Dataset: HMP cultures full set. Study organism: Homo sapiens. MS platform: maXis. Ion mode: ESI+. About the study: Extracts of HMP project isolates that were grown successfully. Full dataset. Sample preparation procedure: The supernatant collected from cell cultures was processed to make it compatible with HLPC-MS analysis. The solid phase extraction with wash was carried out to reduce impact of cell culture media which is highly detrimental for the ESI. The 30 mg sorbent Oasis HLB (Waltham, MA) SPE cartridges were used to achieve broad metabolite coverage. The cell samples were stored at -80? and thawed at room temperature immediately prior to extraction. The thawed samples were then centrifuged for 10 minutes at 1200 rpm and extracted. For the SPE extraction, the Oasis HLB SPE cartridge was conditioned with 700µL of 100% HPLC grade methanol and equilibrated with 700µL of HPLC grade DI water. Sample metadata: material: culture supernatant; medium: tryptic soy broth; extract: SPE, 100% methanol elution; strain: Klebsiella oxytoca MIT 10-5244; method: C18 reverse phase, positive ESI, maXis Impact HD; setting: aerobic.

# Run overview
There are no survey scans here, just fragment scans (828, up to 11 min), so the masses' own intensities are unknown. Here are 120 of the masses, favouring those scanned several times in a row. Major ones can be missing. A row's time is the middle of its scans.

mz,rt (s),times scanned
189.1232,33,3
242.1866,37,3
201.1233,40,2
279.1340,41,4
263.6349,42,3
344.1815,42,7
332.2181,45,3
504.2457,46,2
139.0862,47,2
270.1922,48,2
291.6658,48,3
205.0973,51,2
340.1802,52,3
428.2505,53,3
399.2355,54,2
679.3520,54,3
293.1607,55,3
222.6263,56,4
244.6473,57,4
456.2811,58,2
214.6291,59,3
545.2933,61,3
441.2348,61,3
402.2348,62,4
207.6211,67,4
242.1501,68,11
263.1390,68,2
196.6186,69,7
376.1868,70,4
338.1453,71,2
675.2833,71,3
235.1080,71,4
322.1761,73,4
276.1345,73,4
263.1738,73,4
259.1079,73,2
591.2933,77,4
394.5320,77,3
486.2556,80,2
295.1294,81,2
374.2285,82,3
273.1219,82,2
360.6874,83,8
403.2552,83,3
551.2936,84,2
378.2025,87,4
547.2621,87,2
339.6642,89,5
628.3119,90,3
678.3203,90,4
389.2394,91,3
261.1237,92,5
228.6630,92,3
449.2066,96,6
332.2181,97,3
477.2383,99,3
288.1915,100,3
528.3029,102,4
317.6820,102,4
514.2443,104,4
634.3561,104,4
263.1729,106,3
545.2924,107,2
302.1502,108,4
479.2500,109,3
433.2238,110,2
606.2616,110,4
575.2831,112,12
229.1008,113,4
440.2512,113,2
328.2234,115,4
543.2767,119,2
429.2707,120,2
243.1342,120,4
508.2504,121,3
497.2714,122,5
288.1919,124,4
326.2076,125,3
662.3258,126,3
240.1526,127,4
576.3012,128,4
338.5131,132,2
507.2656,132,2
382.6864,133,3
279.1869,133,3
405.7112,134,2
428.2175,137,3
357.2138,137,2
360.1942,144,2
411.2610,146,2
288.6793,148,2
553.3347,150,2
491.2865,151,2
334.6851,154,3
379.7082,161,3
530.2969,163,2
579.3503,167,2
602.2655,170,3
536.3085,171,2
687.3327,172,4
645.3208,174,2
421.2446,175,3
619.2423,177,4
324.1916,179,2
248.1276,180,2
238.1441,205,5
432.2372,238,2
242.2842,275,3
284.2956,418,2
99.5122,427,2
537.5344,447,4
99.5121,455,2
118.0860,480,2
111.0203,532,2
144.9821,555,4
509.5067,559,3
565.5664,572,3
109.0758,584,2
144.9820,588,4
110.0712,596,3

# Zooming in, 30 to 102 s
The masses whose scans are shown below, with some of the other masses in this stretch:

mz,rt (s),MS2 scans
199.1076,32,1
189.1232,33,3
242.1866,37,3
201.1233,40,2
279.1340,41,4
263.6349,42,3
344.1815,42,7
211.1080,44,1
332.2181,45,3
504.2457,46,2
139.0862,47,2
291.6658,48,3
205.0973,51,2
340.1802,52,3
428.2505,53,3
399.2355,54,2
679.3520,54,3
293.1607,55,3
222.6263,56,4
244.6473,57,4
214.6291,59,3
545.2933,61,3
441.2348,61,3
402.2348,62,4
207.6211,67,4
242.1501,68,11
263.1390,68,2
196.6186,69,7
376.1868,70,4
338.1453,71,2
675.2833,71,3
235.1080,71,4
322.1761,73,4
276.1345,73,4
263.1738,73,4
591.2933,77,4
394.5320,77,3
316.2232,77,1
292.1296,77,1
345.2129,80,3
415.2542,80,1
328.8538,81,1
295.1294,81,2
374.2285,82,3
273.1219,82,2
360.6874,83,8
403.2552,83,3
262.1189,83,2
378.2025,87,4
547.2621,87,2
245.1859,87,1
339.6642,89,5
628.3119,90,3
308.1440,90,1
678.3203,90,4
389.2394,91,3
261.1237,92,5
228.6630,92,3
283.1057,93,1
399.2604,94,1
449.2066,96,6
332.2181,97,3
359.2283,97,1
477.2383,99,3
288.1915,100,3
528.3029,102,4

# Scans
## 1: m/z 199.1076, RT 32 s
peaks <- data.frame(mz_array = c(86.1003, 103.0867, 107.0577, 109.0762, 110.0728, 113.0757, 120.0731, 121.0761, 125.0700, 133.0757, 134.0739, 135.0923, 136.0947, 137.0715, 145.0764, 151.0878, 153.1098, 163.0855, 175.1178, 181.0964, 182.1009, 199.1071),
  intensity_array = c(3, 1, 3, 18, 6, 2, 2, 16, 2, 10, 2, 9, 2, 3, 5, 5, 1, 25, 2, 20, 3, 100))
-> The ion is C9H15N2O3+. Possibly formed in the source. Confidence 1.00.
Peak assignments: 103.0867 C4H11N2O+ loss of C5H4O2 | 109.0762 C6H9N2+ loss of C3H6O3 | 121.0761 C7H9N2+ loss of C2H6O3 | 125.0700 C6H9N2O+ loss of C3H6O2 | 133.0757 C8H9N2+ | 135.0923 C8H11N2+ loss of CH2O2 + H2O | 137.0715 C7H9N2O+ loss of C2H6O2 | 145.0764 C9H9N2+ loss of 3 H2O | 163.0855 C9H11N2O+ loss of 2 H2O | 181.0964 C9H13N2O2+ loss of H2O | 199.1071 C9H15N2O3+ (precursor)

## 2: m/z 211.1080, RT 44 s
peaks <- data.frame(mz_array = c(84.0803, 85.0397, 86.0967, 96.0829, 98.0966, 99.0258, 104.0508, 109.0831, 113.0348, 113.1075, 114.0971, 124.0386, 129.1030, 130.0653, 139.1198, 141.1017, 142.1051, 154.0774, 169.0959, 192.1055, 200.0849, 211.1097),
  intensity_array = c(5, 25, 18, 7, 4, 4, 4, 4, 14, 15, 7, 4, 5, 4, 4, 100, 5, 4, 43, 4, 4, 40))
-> The ion is C10H15N2O3+. Possibly formed in the source. Confidence 0.99.
Peak assignments: 84.0803 C5H10N+ | 85.0397 C3H5N2O+ | 86.0967 C5H12N+ | 98.0966 C6H12N+ | 113.0348 C4H5N2O2+ loss of C6H10O | 113.1075 C6H13N2+ loss of C4H2O3 | 129.1030 C6H13N2O+ loss of C4H2O2 | 130.0653 C9H8N+ | 141.1017 C7H13N2O+ loss of C3H2O2 | 169.0959 C8H13N2O2+ loss of C2H2O

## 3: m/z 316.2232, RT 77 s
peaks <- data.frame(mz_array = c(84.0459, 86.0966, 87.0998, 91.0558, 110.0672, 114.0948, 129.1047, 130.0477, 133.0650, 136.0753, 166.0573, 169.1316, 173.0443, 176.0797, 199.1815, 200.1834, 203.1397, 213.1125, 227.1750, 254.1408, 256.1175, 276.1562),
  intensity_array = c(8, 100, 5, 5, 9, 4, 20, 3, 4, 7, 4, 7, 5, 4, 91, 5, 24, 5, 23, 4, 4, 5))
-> Ion C15H30N3O4+, likely [M+H]+ of C15H29N3O4; structure open. A better scan would help confirm this. Confidence 0.74.
Candidates for C15H29N3O4 [M+H]+, with the chance of each: Leu-Leu-Ala, CC(C)CC(N)C(=O)NC(CC(C)C)C(=O)NC(C)C(=O)O (15%) | Ile-Ile-Ala, CCC(C)C(N)C(=O)NC(C(=O)NC(C)C(=O)O)C(C)CC (8%) | Ile-Leu-Ala, CCC(C)C(N)C(=O)NC(CC(C)C)C(=O)NC(C)C(=O)O (7%) | Leu-Ile-Ala, CCC(C)C(NC(=O)C(N)CC(C)C)C(=O)NC(C)C(=O)O (6%) | Leu-Ala-Leu, CC(C)CC(N)C(=O)NC(C)C(=O)NC(CC(C)C)C(=O)O (4%) | not listed (60%)
Peak assignments: 86.0966 C5H12N+ | 133.0650 C9H9O+ | 136.0753 C8H10NO+ | 203.1397 C9H19N2O3+ | 213.1125 C11H17O4+ | 227.1750 C12H23N2O2+ loss of C3H7NO2

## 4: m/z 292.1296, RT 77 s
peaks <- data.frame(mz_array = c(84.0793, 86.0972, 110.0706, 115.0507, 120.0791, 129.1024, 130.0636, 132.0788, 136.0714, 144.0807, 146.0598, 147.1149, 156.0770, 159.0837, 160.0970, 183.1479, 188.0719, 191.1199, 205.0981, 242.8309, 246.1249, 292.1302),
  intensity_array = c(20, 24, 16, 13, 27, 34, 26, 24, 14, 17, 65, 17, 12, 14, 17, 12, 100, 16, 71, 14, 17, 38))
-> The ion is C14H18N3O4+. Confidence 0.98.
Peak assignments: 84.0793 C5H10N+ | 86.0972 C5H12N+ | 110.0706 C5H8N3+ | 115.0507 C4H7N2O2+ | 129.1024 C6H13N2O+ | 130.0636 C9H8N+ | 136.0714 C3H10N3O3+ | 144.0807 C10H10N+ | 146.0598 C9H8NO+ | 156.0770 C6H10N3O2+ | 160.0970 C7H14NO3+ | 205.0981 C11H13N2O2+ loss of C3H5NO2 | 246.1249 C13H16N3O2+ loss of CH2O2 | 292.1302 C14H18N3O4+ (precursor)

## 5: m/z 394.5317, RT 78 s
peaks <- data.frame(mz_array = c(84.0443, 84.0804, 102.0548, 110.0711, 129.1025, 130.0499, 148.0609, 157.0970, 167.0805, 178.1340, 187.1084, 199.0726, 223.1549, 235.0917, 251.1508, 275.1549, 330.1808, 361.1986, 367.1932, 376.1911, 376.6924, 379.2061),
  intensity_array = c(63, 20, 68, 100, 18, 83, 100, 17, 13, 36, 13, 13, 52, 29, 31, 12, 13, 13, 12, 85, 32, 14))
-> Small ions: 130.0499 C5H8NO3+, 129.1025 C6H13N2O+, 102.0548 C4H8NO2+, 84.0804 C5H10N+, 84.0443 C4H6NO+. Formula: undetermined. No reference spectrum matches.

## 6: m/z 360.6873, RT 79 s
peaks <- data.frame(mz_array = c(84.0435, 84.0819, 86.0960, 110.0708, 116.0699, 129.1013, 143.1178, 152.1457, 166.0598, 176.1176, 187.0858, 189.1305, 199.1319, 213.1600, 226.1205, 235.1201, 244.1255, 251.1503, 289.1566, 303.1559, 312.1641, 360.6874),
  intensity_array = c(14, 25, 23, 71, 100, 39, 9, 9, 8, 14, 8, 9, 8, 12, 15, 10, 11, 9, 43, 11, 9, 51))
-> Small ions: 116.0699 C5H10NO2+, 86.0960 C5H12N+. Formula: undetermined. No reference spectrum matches.

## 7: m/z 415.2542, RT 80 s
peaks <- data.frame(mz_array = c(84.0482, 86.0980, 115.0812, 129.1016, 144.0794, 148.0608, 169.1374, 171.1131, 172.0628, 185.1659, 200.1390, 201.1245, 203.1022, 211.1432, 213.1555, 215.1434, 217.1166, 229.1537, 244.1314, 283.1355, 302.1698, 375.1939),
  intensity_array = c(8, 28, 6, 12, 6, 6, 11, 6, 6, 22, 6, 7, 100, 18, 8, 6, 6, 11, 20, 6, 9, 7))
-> The ion is C19H35N4O6+. This ion alone may not settle the call. Confidence 0.95.
Peak assignments: 129.1016 C6H13N2O+ | 144.0794 C10H10N+ | 148.0608 C5H10NO4+ | 171.1131 C8H15N2O2+ | 200.1390 C9H18N3O2+ | 203.1022 C8H15N2O4+ | 211.1432 C11H19N2O2+ | 215.1434 C15H19O+ | 217.1166 C9H17N2O4+ | 229.1537 C11H21N2O3+ | 302.1698 C13H24N3O5+

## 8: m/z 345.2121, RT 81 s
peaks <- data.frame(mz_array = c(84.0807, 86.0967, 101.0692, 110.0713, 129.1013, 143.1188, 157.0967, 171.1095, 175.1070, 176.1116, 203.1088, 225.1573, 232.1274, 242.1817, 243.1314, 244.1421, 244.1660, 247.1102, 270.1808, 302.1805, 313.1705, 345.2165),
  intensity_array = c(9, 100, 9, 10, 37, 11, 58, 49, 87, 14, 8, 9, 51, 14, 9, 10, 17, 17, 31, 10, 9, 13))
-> Ion formula probably C15H29N4O5+. Confidence 0.60.
Peak assignments: 84.0807 C5H10N+ | 86.0967 C5H12N+ | 110.0713 C5H8N3+ | 129.1013 C6H13N2O+ | 157.0967 C7H13N2O2+ | 175.1070 C7H15N2O3+ | 225.1573 C12H21N2O2+ | 232.1274 C9H18N3O4+ | 243.1314 C11H19N2O4+ | 244.1421 C14H18N3O+ | 270.1808 C13H24N3O3+ loss of C2H5NO2

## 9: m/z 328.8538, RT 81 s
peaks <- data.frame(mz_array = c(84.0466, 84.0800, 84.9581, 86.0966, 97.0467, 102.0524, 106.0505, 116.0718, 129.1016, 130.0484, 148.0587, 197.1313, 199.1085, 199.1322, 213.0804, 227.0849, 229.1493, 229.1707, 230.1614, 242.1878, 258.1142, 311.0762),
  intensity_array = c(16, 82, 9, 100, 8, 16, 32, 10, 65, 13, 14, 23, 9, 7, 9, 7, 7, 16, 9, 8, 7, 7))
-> Small ions: 86.0966 C5H12N+, 84.0800 C5H10N+. Formula: undetermined. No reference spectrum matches.

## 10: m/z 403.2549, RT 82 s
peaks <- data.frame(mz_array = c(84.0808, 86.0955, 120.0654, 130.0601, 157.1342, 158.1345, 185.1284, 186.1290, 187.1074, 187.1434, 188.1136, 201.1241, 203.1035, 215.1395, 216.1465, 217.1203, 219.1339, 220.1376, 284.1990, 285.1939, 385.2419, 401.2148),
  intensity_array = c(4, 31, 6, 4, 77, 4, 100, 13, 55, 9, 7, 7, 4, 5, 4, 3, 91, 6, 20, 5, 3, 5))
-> Ion C18H35N4O6+, likely [M+H]+ of C18H34N4O6; structure open. Confidence 0.95.
Peak assignments: 84.0808 C5H10N+ | 86.0955 C5H12N+ | 120.0654 C4H10NO3+ | 130.0601 C4H8N3O2+ | 157.1342 C8H17N2O+ | 185.1284 C9H17N2O2+ | 187.1074 C8H15N2O3+ | 187.1434 C9H19N2O2+ | 201.1241 C9H17N2O3+ | 215.1395 C10H19N2O3+ | 219.1339 C9H19N2O4+

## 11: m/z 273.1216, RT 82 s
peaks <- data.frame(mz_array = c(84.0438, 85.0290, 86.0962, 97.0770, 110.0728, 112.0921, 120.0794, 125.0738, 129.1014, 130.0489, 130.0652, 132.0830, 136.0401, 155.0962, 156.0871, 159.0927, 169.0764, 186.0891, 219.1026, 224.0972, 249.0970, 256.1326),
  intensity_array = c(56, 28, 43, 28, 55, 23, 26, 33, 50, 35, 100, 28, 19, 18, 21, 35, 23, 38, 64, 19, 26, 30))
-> Small ions: 130.0652 C9H8N+, 86.0962 C5H12N+, 85.0290 C4H5O2+, 84.0438 C4H6NO+. Tentative formulas, best first: C15H17N2O3+ 0.15. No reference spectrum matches.

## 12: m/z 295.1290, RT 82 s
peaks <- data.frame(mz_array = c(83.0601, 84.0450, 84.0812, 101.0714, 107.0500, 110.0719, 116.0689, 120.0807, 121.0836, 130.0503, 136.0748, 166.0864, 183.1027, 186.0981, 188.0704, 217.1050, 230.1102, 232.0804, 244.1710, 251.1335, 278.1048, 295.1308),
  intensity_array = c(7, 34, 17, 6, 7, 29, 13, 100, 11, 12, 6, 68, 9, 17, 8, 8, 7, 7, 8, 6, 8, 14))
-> [M+H]+ of C14H18N2O5: Glutamylphenylalanine, NC(CCC(=O)NC(Cc1ccccc1)C(=O)O)C(=O)O, or an isomer much like it. Confidence 0.93.
Candidates for C14H18N2O5 [M+H]+, with the chance of each: Glutamylphenylalanine, NC(CCC(=O)NC(Cc1ccccc1)C(=O)O)C(=O)O (44%) | not listed (56%)
Peak assignments: 83.0601 C4H7N2+ | 84.0450 C4H6NO+ | 84.0812 C5H10N+ | 101.0714 C4H9N2O+ | 107.0500 C7H7O+ | 120.0807 C8H10N+ | 130.0503 C5H8NO3+ | 136.0748 C8H10NO+ | 166.0864 C9H12NO2+ | 188.0704 C11H10NO2+ | 217.1050 C10H17O5+ loss of C4H2N2 | 295.1308 C14H19N2O5+ (precursor)

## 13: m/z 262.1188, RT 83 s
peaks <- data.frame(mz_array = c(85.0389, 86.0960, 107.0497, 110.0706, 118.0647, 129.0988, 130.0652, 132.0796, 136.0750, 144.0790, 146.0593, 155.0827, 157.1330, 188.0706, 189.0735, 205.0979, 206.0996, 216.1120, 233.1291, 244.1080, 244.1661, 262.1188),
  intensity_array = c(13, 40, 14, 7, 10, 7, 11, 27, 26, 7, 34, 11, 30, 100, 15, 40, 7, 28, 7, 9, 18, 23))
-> Tentatively Glycyl-tryptophan, NCC(=O)NC(Cc1c[nH]c2ccccc12)C(=O)O or a related isomer (C13H15N3O3, [M+H]+). Confidence 0.66. Likely class: Carboxylic acids and derivatives.
Peak assignments: 85.0389 C3H5N2O+ | 86.0960 C5H12N+ | 107.0497 C7H7O+ | 110.0706 C5H8N3+ | 118.0647 C8H8N+ | 130.0652 C9H8N+ | 132.0796 C9H10N+ | 136.0750 C8H10NO+ | 146.0593 C9H8NO+ | 188.0706 C11H10NO2+ loss of C2H6N2O | 205.0979 C11H13N2O2+ loss of C2H3NO | 216.1120 C12H14N3O+ loss of CH2O2 | 244.1080 C13H14N3O2+ loss of H2O | 262.1188 C13H16N3O3+ (precursor)

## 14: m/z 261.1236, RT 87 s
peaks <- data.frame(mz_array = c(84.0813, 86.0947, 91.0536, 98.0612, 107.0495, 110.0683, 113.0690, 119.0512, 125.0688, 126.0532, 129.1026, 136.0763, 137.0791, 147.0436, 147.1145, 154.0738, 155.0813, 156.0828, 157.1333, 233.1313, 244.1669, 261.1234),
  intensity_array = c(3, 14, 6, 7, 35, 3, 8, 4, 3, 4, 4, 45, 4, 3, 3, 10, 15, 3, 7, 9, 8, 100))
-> Likely cyclo(tyrosyl-prolyl), O=C1NC(Cc2ccc(O)cc2)C(=O)N2CCCC12 or a close isomer (C14H16N2O3, [M+H]+). Confidence 0.80.
Peak assignments: 84.0813 C5H10N+ | 91.0536 C7H7+ | 107.0495 C7H7O+ | 129.1026 C6H13N2O+ | 136.0763 C8H10NO+ | 147.0436 C9H7O2+ | 154.0738 C7H10N2O2+• | 155.0813 C7H11N2O2+ | 261.1234 C14H17N2O3+ (precursor)

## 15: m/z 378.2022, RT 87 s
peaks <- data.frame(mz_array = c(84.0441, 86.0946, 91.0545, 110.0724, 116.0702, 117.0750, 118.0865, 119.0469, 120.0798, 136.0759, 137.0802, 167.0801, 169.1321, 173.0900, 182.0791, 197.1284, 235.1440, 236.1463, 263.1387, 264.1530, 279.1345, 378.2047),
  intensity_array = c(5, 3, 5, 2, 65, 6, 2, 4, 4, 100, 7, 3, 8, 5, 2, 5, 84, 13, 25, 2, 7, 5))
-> Ion C19H28N3O5+, likely [M+H]+ of C19H27N3O5; structure open. Confidence 0.95.
Candidates for C19H27N3O5 [M+H]+, with the chance of each: Val-Tyr-Pro, CC(C)C(N)C(=O)NC(Cc1ccc(O)cc1)C(=O)N1CCCC1C(=O)O (27%) | Tyr-Val-Pro, CC(C)C(NC(=O)C(N)Cc1ccc(O)cc1)C(=O)N1CCCC1C(=O)O (20%) | not listed (53%)
Peak assignments: 84.0441 C4H6NO+ | 91.0545 C7H7+ | 116.0702 C5H10NO2+ | 136.0759 C8H10NO+ | 169.1321 C9H17N2O+ | 197.1284 C10H17N2O2+ | 235.1440 C13H19N2O2+ | 263.1387 C14H19N2O3+ | 279.1345 C14H19N2O4+ loss of C5H9NO | 378.2047 C19H28N3O5+ (precursor)

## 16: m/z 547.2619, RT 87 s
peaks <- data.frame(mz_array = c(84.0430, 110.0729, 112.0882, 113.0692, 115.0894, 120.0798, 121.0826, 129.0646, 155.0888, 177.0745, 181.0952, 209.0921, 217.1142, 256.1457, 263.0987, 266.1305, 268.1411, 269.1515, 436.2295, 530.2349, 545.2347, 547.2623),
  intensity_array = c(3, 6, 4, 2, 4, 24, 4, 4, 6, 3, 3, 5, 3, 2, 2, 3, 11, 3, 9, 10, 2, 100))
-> Ion C24H35N8O7+, likely [M+H]+ of C24H34N8O7; structure open. A better scan would help confirm this. Confidence 0.87.
Candidates for C24H34N8O7 [M+H]+, with the chance of each: N=C(N)NCCCC(NC(=O)C1CCC(=O)N1)C(=O)NC(Cc1ccccc1)C(=O)NC(CC(N)=O)C(=O)O (in silico) (14%) | not listed (86%)
Peak assignments: 120.0798 C8H10N+ | 129.0646 C5H9N2O2+ | 177.0745 C7H13O5+ | 209.0921 C10H13N2O3+ | 530.2349 C24H32N7O7+ loss of NH3 | 547.2623 C24H35N8O7+ (precursor)

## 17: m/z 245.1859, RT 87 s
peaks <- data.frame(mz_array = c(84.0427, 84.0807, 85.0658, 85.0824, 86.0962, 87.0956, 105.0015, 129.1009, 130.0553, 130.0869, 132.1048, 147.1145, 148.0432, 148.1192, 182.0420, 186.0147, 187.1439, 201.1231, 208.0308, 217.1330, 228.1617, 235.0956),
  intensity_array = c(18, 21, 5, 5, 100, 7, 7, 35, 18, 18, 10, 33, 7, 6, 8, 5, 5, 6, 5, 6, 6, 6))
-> Ion C12H25N2O3+, likely [M+H]+ of C12H24N2O3; structure open. Confidence 0.83.
Peak assignments: 84.0807 C5H10N+ | 86.0962 C5H12N+ | 129.1009 C6H13N2O+ | 130.0869 C6H12NO2+ | 187.1439 C9H19N2O2+ loss of C3H6O | 201.1231 C9H17N2O3+ loss of C3H8

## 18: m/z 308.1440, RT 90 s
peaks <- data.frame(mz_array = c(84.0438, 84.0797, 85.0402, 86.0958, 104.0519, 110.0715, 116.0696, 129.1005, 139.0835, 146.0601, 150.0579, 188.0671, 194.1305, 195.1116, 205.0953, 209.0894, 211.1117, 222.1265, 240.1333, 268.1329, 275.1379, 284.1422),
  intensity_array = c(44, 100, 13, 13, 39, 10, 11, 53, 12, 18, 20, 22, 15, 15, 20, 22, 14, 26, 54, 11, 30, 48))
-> Small ions: 116.0696 C5H10NO2+, 86.0958 C5H12N+, 85.0402 C3H5N2O+, 84.0797 C5H10N+, 84.0438 C4H6NO+. Formula: undetermined. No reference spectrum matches.

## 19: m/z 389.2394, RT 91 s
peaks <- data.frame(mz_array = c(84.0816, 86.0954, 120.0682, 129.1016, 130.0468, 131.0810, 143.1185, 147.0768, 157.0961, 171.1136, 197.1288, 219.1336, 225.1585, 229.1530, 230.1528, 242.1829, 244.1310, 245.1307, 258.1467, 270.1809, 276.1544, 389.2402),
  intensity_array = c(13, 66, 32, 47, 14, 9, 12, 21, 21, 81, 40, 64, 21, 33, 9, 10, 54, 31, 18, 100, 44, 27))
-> Ion formula probably C17H33N4O6+. Confidence 0.57.
Candidates for C17H32N4O6 [M+H]+, with the chance of each: CC(C)CC(N)C(=O)NCC(=O)NC(C(=O)NC(C(=O)O)C(C)O)C(C)C (in silico) (6%) | CC(N)C(=O)NC(C(=O)NC(C(=O)NC(C(=O)O)C(C)O)C(C)C)C(C)C (4%) | CCC(C)C(N)C(=O)NCC(=O)NC(C(=O)NC(C(=O)O)C(C)O)C(C)C (in silico) (3%) | not listed (87%)
Peak assignments: 84.0816 C5H10N+ | 86.0954 C5H12N+ | 120.0682 C7H8N2+• | 129.1016 C6H13N2O+ | 131.0810 C5H11N2O2+ | 143.1185 C7H15N2O+ | 147.0768 C5H11N2O3+ | 157.0961 C7H13N2O2+ | 171.1136 C8H15N2O2+ | 197.1288 C10H17N2O2+ | 219.1336 C9H19N2O4+ | 225.1585 C12H21N2O2+ | 229.1530 C11H21N2O3+ | 230.1528 C15H20NO+ | 244.1310 C15H18NO2+ | 270.1809 C13H24N3O3+ | 276.1544 C11H22N3O5+ | 389.2402 C17H33N4O6+ (precursor)

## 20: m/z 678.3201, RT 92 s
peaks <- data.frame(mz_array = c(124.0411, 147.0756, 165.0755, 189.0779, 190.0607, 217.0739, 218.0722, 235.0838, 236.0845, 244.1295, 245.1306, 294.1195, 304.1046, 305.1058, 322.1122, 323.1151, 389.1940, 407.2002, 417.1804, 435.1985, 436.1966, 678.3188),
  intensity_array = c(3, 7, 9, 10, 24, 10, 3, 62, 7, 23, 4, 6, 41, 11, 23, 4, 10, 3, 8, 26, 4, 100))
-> Ion formula probably C29H44N9O10+. Confidence 0.84.
Peak assignments: 147.0756 C5H11N2O3+ | 190.0607 C9H8N3O2+ | 217.0739 C15H9N2+ | 678.3188 C29H44N9O10+ (precursor)

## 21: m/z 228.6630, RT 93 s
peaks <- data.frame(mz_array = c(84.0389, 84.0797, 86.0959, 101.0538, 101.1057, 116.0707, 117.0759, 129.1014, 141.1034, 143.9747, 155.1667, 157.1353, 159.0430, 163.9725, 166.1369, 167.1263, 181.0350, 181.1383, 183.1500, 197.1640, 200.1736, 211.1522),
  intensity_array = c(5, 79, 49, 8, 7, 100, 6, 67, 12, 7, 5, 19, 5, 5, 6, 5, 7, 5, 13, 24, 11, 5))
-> Formula: undetermined. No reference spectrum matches.

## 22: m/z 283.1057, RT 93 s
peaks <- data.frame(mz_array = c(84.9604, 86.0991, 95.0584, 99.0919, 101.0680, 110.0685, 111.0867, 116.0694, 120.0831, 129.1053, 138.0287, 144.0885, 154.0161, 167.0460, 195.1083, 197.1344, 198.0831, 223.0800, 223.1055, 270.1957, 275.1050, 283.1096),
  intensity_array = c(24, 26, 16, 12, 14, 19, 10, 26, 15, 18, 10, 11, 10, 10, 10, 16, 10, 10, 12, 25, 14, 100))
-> Comes out with scan 14, and the two masses fit one molecule, C14H16N2O3, as [M+H]+ there and [M+Na]+ here. Going by this scan only: Small ions: 116.0694 C5H10NO2+, 99.0919 C5H11N2+. Formula: undetermined. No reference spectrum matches.

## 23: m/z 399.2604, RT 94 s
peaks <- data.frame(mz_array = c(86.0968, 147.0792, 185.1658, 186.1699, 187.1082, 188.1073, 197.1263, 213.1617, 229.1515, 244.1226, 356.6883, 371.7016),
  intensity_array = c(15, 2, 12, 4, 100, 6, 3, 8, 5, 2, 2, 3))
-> Ion C19H35N4O5+, likely [M+H]+ of C19H34N4O5; structure open. Confidence 0.80.
Candidates for C19H34N4O5 [M+H]+, with the chance of each: CCC(C)C(NC(=O)C(N)C(C)C)C(=O)N1CCCC1C(=O)NC(C)C(=O)O (in silico) (7%) | CC(C)CC(N)C(=O)NC(C(=O)N1CCCC1C(=O)NC(C)C(=O)O)C(C)C (in silico) (5%) | CCC(C)C(N)C(=O)NC(C(=O)N1CCCC1C(=O)NC(C)C(=O)O)C(C)C (in silico) (3%) | CC(C)CC(NC(=O)C(N)C(C)C)C(=O)N1CCCC1C(=O)NC(C)C(=O)O (in silico) (3%) | not listed (82%)
Peak assignments: 86.0968 C5H12N+ | 187.1082 C8H15N2O3+ | 188.1073 C12H14NO+ | 213.1617 C16H21+

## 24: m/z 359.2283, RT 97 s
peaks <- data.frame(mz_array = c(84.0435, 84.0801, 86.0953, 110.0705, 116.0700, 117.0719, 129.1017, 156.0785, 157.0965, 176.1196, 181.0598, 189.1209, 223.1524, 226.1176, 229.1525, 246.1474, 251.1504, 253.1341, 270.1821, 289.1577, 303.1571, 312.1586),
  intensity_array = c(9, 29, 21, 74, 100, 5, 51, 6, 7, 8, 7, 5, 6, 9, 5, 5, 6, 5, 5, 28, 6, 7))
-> Ion C16H31N4O5+, likely [M+H]+ of C16H30N4O5; structure open. A better scan would help confirm this. Confidence 0.84.
Candidates for C16H30N4O5 [M+H]+, with the chance of each: Ile-Gln-Val, CCC(C)C(N)C(=O)NC(CCC(N)=O)C(=O)NC(C(=O)O)C(C)C (15%) | Leu-Gln-Val, CC(C)CC(N)C(=O)NC(CCC(N)=O)C(=O)NC(C(=O)O)C(C)C (9%) | not listed (76%)
Peak assignments: 84.0435 C4H6NO+ | 84.0801 C5H10N+ | 86.0953 C5H12N+ | 110.0705 C5H8N3+ | 116.0700 C5H10NO2+ | 129.1017 C6H13N2O+ | 157.0965 C7H13N2O2+ | 181.0598 C8H9N2O3+ | 223.1524 C10H23O5+ | 226.1176 C10H16N3O3+ | 229.1525 C11H21N2O3+ | 246.1474 C15H20NO2+

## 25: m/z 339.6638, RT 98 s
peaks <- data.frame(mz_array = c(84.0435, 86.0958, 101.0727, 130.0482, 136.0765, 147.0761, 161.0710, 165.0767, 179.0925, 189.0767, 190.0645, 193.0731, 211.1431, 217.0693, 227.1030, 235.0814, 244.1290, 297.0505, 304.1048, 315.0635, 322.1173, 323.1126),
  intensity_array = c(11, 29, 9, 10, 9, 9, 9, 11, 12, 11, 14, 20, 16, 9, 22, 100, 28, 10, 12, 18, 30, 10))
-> Small ions: 136.0765 C8H10NO+, 86.0958 C5H12N+. Formula: undetermined. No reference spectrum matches.

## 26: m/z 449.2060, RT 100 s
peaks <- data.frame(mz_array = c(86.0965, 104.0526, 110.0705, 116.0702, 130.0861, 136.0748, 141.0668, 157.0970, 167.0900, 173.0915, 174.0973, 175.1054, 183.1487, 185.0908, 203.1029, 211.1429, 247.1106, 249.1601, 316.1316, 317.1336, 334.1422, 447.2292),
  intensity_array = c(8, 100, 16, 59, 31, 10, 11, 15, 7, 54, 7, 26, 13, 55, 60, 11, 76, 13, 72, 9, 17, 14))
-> Likely CSCCC(NC(=O)C(NC(=O)C(N)C(C)O)C(C)O)C(=O)N1CCCC1C(=O)O or a close isomer (C18H32N4O7S, [M+H]+). Confidence 0.77.
Peak assignments: 86.0965 C5H12N+ | 104.0526 C4H10NS+ | 110.0705 C5H8N3+ | 116.0702 C5H10NO2+ | 130.0861 C6H12NO2+ | 136.0748 C8H10NO+ | 157.0970 C7H13N2O2+ | 167.0900 C6H15O5+ | 173.0915 C7H13N2O3+ | 183.1487 C10H19N2O+ | 185.0908 C8H13N2O3+ | 203.1029 C8H15N2O4+ | 211.1429 C11H19N2O2+ | 247.1106 C10H19N2O3S+ | 249.1601 C14H21N2O2+ | 316.1316 C13H22N3O4S+ | 334.1422 C13H24N3O5S+

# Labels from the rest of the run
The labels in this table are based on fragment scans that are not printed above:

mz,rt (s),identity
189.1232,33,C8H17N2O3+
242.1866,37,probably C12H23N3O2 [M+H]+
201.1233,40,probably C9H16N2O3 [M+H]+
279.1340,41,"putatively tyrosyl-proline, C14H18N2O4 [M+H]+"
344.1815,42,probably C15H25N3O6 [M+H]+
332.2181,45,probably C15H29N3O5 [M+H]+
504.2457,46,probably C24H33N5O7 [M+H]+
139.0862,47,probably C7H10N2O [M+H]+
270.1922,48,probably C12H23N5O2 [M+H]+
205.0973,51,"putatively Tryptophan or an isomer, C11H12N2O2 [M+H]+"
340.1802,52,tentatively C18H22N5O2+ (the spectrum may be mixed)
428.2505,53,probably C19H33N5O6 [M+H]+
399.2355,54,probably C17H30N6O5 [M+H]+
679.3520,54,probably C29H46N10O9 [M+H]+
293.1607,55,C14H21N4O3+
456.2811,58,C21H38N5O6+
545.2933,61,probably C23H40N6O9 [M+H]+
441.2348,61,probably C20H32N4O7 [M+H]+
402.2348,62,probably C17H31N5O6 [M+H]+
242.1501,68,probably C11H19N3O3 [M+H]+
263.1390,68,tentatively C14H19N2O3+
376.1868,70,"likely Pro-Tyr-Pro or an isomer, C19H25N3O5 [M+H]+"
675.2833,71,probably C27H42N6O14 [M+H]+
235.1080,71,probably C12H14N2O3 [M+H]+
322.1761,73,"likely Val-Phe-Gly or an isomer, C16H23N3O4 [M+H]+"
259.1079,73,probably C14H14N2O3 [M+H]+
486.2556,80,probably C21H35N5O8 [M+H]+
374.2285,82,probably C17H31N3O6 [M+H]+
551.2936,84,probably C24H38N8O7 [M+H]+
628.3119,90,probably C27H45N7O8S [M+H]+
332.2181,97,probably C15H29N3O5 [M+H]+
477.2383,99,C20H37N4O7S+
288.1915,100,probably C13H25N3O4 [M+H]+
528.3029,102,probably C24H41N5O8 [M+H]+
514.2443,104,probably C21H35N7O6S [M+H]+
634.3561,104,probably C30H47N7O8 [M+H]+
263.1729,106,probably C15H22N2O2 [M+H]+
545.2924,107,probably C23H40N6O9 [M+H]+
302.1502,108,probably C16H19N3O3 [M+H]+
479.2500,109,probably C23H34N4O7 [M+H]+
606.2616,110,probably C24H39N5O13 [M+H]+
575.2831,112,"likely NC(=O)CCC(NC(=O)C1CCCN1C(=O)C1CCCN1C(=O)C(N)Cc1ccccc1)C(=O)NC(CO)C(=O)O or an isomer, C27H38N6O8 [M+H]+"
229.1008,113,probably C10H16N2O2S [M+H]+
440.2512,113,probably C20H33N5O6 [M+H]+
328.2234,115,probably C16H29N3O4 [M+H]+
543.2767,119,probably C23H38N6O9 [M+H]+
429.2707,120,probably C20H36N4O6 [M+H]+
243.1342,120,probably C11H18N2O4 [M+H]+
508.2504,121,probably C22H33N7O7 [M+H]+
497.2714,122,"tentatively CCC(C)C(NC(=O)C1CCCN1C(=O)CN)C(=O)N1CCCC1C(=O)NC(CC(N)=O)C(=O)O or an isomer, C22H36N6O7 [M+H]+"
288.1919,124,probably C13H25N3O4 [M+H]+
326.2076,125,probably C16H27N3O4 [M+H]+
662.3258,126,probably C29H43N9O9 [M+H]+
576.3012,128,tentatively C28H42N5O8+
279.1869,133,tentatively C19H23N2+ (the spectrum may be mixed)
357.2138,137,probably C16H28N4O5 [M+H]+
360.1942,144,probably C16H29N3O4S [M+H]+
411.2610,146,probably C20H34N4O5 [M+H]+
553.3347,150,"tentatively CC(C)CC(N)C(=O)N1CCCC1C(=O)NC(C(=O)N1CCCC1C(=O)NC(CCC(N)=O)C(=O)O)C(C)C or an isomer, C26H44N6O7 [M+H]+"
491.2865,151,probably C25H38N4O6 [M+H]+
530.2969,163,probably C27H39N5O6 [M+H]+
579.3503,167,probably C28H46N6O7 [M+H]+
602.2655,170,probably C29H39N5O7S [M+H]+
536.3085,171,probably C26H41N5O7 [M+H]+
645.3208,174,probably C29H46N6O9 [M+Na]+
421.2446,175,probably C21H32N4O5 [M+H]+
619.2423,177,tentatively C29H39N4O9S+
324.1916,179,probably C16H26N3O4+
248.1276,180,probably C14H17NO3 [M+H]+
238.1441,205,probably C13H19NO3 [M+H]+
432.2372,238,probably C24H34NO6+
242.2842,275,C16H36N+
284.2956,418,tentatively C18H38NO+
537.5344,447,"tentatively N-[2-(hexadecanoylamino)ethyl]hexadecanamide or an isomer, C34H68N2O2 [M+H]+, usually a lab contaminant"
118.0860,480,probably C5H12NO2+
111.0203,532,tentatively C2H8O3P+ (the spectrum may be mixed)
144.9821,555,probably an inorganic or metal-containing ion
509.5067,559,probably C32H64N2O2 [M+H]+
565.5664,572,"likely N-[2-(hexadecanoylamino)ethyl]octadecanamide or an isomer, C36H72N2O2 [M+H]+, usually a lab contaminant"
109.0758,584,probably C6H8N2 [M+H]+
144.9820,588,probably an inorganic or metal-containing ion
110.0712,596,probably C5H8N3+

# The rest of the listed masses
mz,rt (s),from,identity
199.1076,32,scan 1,C9H15N2O3+
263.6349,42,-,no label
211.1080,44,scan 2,C10H15N2O3+
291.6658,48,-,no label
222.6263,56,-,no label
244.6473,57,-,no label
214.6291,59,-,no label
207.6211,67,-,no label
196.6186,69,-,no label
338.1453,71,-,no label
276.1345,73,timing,probably [M+NH4]+ of the molecule that gives 259.1079 (C14H14N2O3)
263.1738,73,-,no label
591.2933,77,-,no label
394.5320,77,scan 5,no label
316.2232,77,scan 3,probably C15H29N3O4 [M+H]+
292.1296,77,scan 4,C14H18N3O4+
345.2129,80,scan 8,tentatively C15H29N4O5+
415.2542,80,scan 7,probably C19H35N4O6+
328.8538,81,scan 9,no label
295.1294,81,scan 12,"Glutamylphenylalanine or an isomer, C14H18N2O5 [M+H]+"
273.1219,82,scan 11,no label
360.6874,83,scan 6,no label
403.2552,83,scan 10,probably C18H34N4O6 [M+H]+
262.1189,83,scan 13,"tentatively Glycyl-tryptophan or an isomer, C13H15N3O3 [M+H]+"
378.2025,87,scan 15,probably C19H27N3O5 [M+H]+
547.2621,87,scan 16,probably C24H34N8O7 [M+H]+
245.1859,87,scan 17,probably C12H24N2O3 [M+H]+
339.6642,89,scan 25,no label
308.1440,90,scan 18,no label
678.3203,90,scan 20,tentatively C29H44N9O10+
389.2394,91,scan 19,tentatively C17H33N4O6+
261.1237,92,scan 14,"likely cyclo(tyrosyl-prolyl) or an isomer, C14H16N2O3 [M+H]+"
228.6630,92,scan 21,no label
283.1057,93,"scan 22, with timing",probably [M+Na]+ of the molecule that gives 261.1237 (likely cyclo(tyrosyl-prolyl) or an isomer)
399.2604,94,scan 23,probably C19H34N4O5 [M+H]+
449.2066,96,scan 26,"likely CSCCC(NC(=O)C(NC(=O)C(N)C(C)O)C(C)O)C(=O)N1CCCC1C(=O)O or an isomer, C18H32N4O7S [M+H]+"
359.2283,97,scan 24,probably C16H30N4O5 [M+H]+
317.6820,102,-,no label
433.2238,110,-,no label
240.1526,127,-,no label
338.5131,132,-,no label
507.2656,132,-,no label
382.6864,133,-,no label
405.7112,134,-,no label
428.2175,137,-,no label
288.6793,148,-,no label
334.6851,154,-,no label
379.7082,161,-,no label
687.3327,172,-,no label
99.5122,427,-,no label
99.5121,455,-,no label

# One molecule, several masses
- At 73 s, 2 masses probably come from one molecule, C14H14N2O3: 259.1079 [M+H]+ and 276.1345 [M+NH4]+.
- At 92 s, 2 masses probably come from one molecule, likely cyclo(tyrosyl-prolyl) or an isomer (C14H16N2O3): 261.1237 [M+H]+ and 283.1057 [M+Na]+.